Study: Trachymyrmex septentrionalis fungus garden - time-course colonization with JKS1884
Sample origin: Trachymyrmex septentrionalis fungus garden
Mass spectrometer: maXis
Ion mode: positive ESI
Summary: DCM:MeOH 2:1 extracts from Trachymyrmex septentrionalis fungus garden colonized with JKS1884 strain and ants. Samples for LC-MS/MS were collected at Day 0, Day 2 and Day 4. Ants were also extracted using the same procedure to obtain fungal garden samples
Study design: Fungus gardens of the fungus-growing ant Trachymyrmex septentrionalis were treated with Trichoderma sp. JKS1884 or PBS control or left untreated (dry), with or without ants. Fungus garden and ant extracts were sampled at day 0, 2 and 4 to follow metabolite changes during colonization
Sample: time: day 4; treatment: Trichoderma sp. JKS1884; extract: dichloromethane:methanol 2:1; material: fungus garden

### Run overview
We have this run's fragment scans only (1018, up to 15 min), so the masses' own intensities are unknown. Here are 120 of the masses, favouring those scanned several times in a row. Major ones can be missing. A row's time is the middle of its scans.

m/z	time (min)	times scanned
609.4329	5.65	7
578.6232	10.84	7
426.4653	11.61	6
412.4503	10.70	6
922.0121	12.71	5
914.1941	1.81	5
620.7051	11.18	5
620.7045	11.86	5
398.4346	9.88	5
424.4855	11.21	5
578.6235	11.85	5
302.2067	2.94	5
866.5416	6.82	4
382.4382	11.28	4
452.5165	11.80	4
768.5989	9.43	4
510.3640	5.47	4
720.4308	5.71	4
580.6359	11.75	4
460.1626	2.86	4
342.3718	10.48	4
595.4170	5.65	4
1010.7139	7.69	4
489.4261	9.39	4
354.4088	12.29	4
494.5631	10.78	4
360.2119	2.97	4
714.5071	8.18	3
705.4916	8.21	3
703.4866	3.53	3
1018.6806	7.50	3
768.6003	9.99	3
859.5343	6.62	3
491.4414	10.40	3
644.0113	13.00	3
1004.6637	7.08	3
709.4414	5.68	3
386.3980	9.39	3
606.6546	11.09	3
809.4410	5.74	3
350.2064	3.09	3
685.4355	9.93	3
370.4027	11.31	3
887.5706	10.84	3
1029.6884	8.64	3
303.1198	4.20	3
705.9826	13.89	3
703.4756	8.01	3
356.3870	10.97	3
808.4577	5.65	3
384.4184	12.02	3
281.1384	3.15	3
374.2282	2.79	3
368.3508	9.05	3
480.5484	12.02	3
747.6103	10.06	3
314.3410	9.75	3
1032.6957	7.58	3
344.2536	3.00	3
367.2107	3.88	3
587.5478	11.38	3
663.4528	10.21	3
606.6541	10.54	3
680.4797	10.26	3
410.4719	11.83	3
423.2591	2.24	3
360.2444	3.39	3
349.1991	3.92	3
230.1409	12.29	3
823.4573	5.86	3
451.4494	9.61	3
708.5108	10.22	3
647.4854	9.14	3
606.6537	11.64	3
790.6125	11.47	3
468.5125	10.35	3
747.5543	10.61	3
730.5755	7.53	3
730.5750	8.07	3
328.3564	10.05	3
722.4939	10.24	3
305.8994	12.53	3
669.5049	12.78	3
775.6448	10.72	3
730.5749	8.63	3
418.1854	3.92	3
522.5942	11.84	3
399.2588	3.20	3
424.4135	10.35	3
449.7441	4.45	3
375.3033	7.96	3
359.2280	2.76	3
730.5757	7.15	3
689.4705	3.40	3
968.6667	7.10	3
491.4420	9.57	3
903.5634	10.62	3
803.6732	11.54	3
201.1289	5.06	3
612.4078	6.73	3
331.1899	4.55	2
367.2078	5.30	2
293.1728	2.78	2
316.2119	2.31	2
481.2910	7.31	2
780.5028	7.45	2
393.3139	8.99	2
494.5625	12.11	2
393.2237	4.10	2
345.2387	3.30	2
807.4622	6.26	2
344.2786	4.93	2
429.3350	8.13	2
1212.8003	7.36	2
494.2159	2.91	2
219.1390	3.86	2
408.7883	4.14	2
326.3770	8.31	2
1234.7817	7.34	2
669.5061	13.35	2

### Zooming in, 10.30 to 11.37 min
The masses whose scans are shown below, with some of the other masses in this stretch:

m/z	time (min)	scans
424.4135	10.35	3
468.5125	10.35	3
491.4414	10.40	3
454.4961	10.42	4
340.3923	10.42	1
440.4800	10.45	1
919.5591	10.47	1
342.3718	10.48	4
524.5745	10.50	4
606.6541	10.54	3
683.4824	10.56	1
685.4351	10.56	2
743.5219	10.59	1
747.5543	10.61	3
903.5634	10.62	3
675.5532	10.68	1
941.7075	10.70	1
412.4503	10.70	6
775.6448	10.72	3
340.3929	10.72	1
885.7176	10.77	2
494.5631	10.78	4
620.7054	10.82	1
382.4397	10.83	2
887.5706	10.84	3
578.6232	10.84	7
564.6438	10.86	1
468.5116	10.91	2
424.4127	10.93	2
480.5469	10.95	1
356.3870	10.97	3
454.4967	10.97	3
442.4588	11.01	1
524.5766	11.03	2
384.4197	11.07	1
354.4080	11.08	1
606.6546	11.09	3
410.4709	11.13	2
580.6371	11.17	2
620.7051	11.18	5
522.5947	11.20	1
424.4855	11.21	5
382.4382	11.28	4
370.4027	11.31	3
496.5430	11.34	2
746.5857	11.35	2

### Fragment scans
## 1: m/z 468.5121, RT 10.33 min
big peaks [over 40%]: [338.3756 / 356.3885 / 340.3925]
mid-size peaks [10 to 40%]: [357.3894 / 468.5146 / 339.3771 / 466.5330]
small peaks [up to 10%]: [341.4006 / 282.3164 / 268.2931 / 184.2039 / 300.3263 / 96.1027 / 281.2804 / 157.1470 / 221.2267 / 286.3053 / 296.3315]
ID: Best ion formula, uncertain: C31H66NO+.

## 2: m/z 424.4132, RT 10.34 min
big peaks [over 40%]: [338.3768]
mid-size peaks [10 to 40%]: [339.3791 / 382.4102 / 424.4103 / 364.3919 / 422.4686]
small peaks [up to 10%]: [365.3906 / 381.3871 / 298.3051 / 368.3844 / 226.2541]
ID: Ion formula C27H54NO2+; adduct and structure open. A better scan would help confirm this.

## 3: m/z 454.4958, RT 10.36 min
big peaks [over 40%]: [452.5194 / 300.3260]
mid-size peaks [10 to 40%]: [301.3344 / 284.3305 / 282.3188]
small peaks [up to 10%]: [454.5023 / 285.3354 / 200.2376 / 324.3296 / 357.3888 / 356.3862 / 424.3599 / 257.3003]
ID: Best ion formula, uncertain: C30H64NO+. A better scan would help confirm this.

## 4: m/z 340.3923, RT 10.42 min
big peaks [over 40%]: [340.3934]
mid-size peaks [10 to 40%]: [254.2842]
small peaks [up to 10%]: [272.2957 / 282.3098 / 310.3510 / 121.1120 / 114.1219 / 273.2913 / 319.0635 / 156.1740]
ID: Ion formula C23H50N+; adduct and structure open. A better scan would help confirm this.

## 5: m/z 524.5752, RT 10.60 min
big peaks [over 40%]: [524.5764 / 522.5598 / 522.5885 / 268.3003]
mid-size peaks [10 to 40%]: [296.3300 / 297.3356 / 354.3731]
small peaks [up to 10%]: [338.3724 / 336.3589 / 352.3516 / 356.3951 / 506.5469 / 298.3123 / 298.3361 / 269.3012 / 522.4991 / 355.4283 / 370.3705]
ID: Best ion formula, uncertain: C35H74NO+. A better scan would help confirm this.

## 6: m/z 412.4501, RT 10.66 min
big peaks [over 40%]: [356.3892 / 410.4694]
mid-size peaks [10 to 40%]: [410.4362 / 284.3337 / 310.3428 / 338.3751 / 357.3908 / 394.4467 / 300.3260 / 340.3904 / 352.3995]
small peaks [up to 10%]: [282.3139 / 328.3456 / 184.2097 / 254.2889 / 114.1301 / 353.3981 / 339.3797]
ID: Best ion formula, uncertain: C27H58NO+.

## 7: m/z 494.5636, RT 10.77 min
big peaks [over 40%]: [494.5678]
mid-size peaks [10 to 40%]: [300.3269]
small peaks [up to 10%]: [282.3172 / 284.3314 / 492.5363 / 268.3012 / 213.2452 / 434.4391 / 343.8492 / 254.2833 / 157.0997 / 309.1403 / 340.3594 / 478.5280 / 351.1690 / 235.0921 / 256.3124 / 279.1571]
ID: Best ion formula, uncertain: C34H72N+.

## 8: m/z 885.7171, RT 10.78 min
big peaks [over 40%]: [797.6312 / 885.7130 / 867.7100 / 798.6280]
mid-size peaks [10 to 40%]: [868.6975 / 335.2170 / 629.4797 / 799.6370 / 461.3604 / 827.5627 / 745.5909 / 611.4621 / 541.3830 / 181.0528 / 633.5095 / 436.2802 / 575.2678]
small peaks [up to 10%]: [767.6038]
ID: Neutral losses: NH3 to 868.6975, H2O to 867.7100.

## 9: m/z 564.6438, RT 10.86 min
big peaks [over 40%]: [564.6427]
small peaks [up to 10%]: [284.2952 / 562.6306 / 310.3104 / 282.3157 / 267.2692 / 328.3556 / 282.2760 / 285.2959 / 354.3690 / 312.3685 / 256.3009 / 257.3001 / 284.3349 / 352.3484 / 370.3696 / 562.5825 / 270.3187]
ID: Best ion formula, uncertain: C39H82N+.

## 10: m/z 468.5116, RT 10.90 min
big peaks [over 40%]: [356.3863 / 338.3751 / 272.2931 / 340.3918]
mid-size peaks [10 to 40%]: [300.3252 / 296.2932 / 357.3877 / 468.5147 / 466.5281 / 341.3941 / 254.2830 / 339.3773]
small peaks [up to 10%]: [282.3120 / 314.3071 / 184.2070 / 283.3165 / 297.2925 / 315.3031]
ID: Ion formula C31H66NO+; adduct and structure open. A better scan would help confirm this.

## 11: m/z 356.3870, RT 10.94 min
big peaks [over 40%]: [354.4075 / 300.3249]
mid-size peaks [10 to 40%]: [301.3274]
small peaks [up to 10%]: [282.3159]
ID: Best ion formula, uncertain: C23H50NO+. May be an in-source fragment. Some main peaks are unassigned, so the spectrum may be mixed.

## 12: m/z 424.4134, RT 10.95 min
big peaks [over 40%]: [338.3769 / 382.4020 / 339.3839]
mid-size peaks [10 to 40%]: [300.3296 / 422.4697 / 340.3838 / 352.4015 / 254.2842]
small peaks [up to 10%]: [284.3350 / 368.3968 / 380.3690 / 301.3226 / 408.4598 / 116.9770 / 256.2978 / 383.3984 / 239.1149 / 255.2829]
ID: Best ion formula, uncertain: C27H54NO2+.

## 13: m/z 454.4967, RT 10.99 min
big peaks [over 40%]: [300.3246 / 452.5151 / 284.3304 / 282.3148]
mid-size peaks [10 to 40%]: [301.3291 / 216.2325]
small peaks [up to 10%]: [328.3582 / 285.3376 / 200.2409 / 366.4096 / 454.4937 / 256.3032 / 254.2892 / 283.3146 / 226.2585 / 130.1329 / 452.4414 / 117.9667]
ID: Best ion formula, uncertain: C30H64NO+. A better scan would help confirm this.

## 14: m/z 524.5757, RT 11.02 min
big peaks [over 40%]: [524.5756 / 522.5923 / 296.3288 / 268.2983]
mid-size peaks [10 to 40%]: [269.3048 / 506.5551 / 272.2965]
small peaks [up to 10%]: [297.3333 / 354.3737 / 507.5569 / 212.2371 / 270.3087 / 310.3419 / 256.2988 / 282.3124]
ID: Best ion formula, uncertain: C35H74NO+. A better scan would help confirm this.

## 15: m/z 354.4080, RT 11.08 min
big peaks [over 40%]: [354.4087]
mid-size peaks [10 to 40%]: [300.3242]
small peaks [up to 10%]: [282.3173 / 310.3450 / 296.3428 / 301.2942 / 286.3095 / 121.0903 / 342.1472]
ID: Best ion formula, uncertain: C24H52N+. A better scan would help confirm this.

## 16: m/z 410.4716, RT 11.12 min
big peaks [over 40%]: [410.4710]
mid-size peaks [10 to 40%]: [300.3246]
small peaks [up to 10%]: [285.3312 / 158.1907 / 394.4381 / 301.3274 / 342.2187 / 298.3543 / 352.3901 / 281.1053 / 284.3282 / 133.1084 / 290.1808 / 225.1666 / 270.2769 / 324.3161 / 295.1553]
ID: Best ion formula, uncertain: C28H60N+. A better scan would help confirm this.

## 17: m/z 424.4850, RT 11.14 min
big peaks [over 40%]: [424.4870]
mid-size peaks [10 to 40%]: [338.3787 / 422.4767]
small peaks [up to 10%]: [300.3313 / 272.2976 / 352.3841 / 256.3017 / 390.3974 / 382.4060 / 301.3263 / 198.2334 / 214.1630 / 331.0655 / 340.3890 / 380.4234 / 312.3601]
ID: Best ion formula, uncertain: C29H62N+. A better scan would help confirm this.

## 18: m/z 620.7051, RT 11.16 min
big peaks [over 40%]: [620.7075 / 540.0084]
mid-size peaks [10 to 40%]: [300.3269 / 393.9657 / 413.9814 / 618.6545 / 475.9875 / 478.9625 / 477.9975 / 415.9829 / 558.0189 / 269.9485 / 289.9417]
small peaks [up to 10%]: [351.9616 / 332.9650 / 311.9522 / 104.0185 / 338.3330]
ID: Reads as inorganic or metal-containing ion. A better scan would help confirm this.

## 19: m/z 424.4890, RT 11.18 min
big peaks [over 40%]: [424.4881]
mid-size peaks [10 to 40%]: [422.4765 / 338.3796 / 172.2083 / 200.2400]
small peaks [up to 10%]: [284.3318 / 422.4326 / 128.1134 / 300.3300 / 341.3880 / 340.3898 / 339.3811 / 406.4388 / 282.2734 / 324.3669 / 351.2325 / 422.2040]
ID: Best ion formula, uncertain: C29H62N+. A better scan would help confirm this.

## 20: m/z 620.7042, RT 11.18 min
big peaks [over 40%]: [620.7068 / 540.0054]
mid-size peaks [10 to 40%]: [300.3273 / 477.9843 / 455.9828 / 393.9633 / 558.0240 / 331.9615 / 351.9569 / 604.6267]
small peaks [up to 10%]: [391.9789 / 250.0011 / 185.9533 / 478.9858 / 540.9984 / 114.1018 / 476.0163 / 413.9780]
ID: Reads as inorganic or metal-containing ion. A better scan would help confirm this.

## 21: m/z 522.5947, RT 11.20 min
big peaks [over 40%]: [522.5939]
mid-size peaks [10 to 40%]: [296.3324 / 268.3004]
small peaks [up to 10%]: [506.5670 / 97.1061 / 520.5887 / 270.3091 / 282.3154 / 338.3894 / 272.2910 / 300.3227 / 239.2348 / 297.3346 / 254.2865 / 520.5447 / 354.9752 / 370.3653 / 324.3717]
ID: Tentative formulas, best first: C36H76N+ 0.37.

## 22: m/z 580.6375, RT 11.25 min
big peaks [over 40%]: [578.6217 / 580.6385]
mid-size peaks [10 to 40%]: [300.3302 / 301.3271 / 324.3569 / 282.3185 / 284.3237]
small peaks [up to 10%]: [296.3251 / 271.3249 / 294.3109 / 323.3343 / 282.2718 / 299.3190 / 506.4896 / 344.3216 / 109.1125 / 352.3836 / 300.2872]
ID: Best ion formula, uncertain: C39H82NO+.

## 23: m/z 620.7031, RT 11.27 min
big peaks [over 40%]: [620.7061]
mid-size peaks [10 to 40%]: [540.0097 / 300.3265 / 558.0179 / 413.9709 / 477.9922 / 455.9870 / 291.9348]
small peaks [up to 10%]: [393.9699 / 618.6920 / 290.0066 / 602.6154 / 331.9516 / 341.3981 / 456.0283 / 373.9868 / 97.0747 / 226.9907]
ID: Reads as inorganic or metal-containing ion. A better scan would help confirm this.

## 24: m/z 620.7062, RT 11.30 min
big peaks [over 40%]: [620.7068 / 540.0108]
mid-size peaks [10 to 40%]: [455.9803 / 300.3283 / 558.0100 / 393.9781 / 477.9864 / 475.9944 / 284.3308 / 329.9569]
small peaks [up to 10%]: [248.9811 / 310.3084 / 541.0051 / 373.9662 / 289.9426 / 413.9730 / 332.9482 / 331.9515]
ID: Reads as inorganic or metal-containing ion. A better scan would help confirm this.

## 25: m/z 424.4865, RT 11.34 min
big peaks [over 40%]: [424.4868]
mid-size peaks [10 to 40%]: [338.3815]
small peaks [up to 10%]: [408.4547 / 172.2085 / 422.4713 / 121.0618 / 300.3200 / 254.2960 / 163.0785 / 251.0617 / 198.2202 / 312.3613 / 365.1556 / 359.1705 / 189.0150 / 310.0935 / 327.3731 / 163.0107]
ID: Best ion formula, uncertain: C29H62N+. A better scan would help confirm this.

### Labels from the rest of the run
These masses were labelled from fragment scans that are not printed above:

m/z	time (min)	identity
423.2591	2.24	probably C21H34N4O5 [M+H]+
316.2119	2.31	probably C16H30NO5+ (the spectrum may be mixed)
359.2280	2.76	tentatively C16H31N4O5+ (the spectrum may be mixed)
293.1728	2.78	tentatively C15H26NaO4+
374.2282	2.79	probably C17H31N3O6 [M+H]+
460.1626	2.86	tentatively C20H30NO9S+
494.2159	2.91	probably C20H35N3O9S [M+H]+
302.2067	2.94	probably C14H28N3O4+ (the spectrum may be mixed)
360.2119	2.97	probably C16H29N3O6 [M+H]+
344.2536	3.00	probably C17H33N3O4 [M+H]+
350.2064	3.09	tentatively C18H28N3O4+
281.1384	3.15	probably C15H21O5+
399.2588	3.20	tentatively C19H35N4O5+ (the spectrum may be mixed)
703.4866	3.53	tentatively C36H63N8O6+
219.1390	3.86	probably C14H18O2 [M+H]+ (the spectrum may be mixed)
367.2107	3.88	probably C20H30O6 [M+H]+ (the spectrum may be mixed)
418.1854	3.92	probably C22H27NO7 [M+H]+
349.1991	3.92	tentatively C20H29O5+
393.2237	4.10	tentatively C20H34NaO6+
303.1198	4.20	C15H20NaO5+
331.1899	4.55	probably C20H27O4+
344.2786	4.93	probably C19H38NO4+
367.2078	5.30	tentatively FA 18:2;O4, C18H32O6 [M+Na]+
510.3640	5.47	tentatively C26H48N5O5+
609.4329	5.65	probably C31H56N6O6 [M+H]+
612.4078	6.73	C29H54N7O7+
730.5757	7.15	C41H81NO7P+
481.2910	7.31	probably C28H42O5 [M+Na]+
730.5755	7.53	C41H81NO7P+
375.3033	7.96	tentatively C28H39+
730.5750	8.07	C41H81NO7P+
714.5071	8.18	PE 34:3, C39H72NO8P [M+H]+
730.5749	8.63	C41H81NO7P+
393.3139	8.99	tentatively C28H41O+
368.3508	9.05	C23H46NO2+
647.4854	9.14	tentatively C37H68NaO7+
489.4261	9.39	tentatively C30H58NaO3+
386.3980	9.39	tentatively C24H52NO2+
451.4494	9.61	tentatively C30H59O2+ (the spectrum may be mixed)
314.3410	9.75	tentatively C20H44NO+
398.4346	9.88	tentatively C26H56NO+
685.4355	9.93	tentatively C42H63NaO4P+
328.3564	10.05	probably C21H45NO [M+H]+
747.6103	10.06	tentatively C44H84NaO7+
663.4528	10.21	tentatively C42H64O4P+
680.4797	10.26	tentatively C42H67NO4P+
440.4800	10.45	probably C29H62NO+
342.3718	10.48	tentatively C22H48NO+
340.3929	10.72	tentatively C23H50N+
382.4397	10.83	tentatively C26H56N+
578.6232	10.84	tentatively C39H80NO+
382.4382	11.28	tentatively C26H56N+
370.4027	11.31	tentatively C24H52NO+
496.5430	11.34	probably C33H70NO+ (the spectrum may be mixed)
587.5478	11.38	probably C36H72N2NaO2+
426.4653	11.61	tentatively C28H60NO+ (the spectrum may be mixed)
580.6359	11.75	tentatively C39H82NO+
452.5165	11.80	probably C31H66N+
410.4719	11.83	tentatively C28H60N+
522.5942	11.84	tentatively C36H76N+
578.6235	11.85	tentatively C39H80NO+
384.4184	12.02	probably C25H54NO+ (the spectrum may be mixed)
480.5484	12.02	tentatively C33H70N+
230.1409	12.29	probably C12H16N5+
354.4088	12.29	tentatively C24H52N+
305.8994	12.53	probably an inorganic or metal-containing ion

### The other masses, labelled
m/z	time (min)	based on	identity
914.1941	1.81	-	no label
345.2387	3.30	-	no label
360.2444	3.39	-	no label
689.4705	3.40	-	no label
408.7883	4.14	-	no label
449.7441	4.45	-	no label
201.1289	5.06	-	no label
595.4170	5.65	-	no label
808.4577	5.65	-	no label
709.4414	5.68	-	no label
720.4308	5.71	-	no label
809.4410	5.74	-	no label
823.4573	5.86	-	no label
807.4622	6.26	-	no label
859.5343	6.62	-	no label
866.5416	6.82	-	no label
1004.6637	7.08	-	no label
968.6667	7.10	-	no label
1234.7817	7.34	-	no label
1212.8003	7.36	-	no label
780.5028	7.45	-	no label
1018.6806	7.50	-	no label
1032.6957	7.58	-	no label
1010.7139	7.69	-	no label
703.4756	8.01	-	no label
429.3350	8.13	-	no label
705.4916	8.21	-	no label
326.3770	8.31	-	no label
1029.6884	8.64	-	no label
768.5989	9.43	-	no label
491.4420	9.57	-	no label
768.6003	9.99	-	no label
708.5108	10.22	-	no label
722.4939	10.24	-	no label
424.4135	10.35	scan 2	probably C27H54NO2+
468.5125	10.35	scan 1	tentatively C31H66NO+
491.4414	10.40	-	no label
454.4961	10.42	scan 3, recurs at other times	tentatively C30H64NO+ (perhaps background, or a peak's tail)
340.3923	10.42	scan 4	probably C23H50N+
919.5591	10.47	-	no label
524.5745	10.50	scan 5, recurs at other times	tentatively C35H74NO+ (perhaps background, or a peak's tail)
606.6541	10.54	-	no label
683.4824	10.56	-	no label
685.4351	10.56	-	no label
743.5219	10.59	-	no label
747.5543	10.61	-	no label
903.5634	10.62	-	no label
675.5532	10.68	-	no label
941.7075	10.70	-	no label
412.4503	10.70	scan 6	tentatively C27H58NO+
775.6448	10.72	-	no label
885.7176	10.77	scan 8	no label
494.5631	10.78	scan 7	tentatively C34H72N+
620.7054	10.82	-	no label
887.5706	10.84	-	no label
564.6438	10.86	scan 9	tentatively C39H82N+
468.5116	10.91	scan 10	probably C31H66NO+
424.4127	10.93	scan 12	tentatively C27H54NO2+
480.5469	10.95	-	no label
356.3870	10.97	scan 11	tentatively C23H50NO+ (the spectrum may be mixed)
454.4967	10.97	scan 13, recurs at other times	tentatively C30H64NO+ (perhaps background, or a peak's tail)
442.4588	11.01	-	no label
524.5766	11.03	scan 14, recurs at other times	tentatively C35H74NO+ (perhaps background, or a peak's tail)
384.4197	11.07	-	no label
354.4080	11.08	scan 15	tentatively C24H52N+
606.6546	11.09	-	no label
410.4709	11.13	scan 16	tentatively C28H60N+
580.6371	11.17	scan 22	tentatively C39H82NO+
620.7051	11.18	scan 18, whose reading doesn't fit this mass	no label
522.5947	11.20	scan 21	no label
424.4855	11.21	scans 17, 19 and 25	tentatively C29H62N+
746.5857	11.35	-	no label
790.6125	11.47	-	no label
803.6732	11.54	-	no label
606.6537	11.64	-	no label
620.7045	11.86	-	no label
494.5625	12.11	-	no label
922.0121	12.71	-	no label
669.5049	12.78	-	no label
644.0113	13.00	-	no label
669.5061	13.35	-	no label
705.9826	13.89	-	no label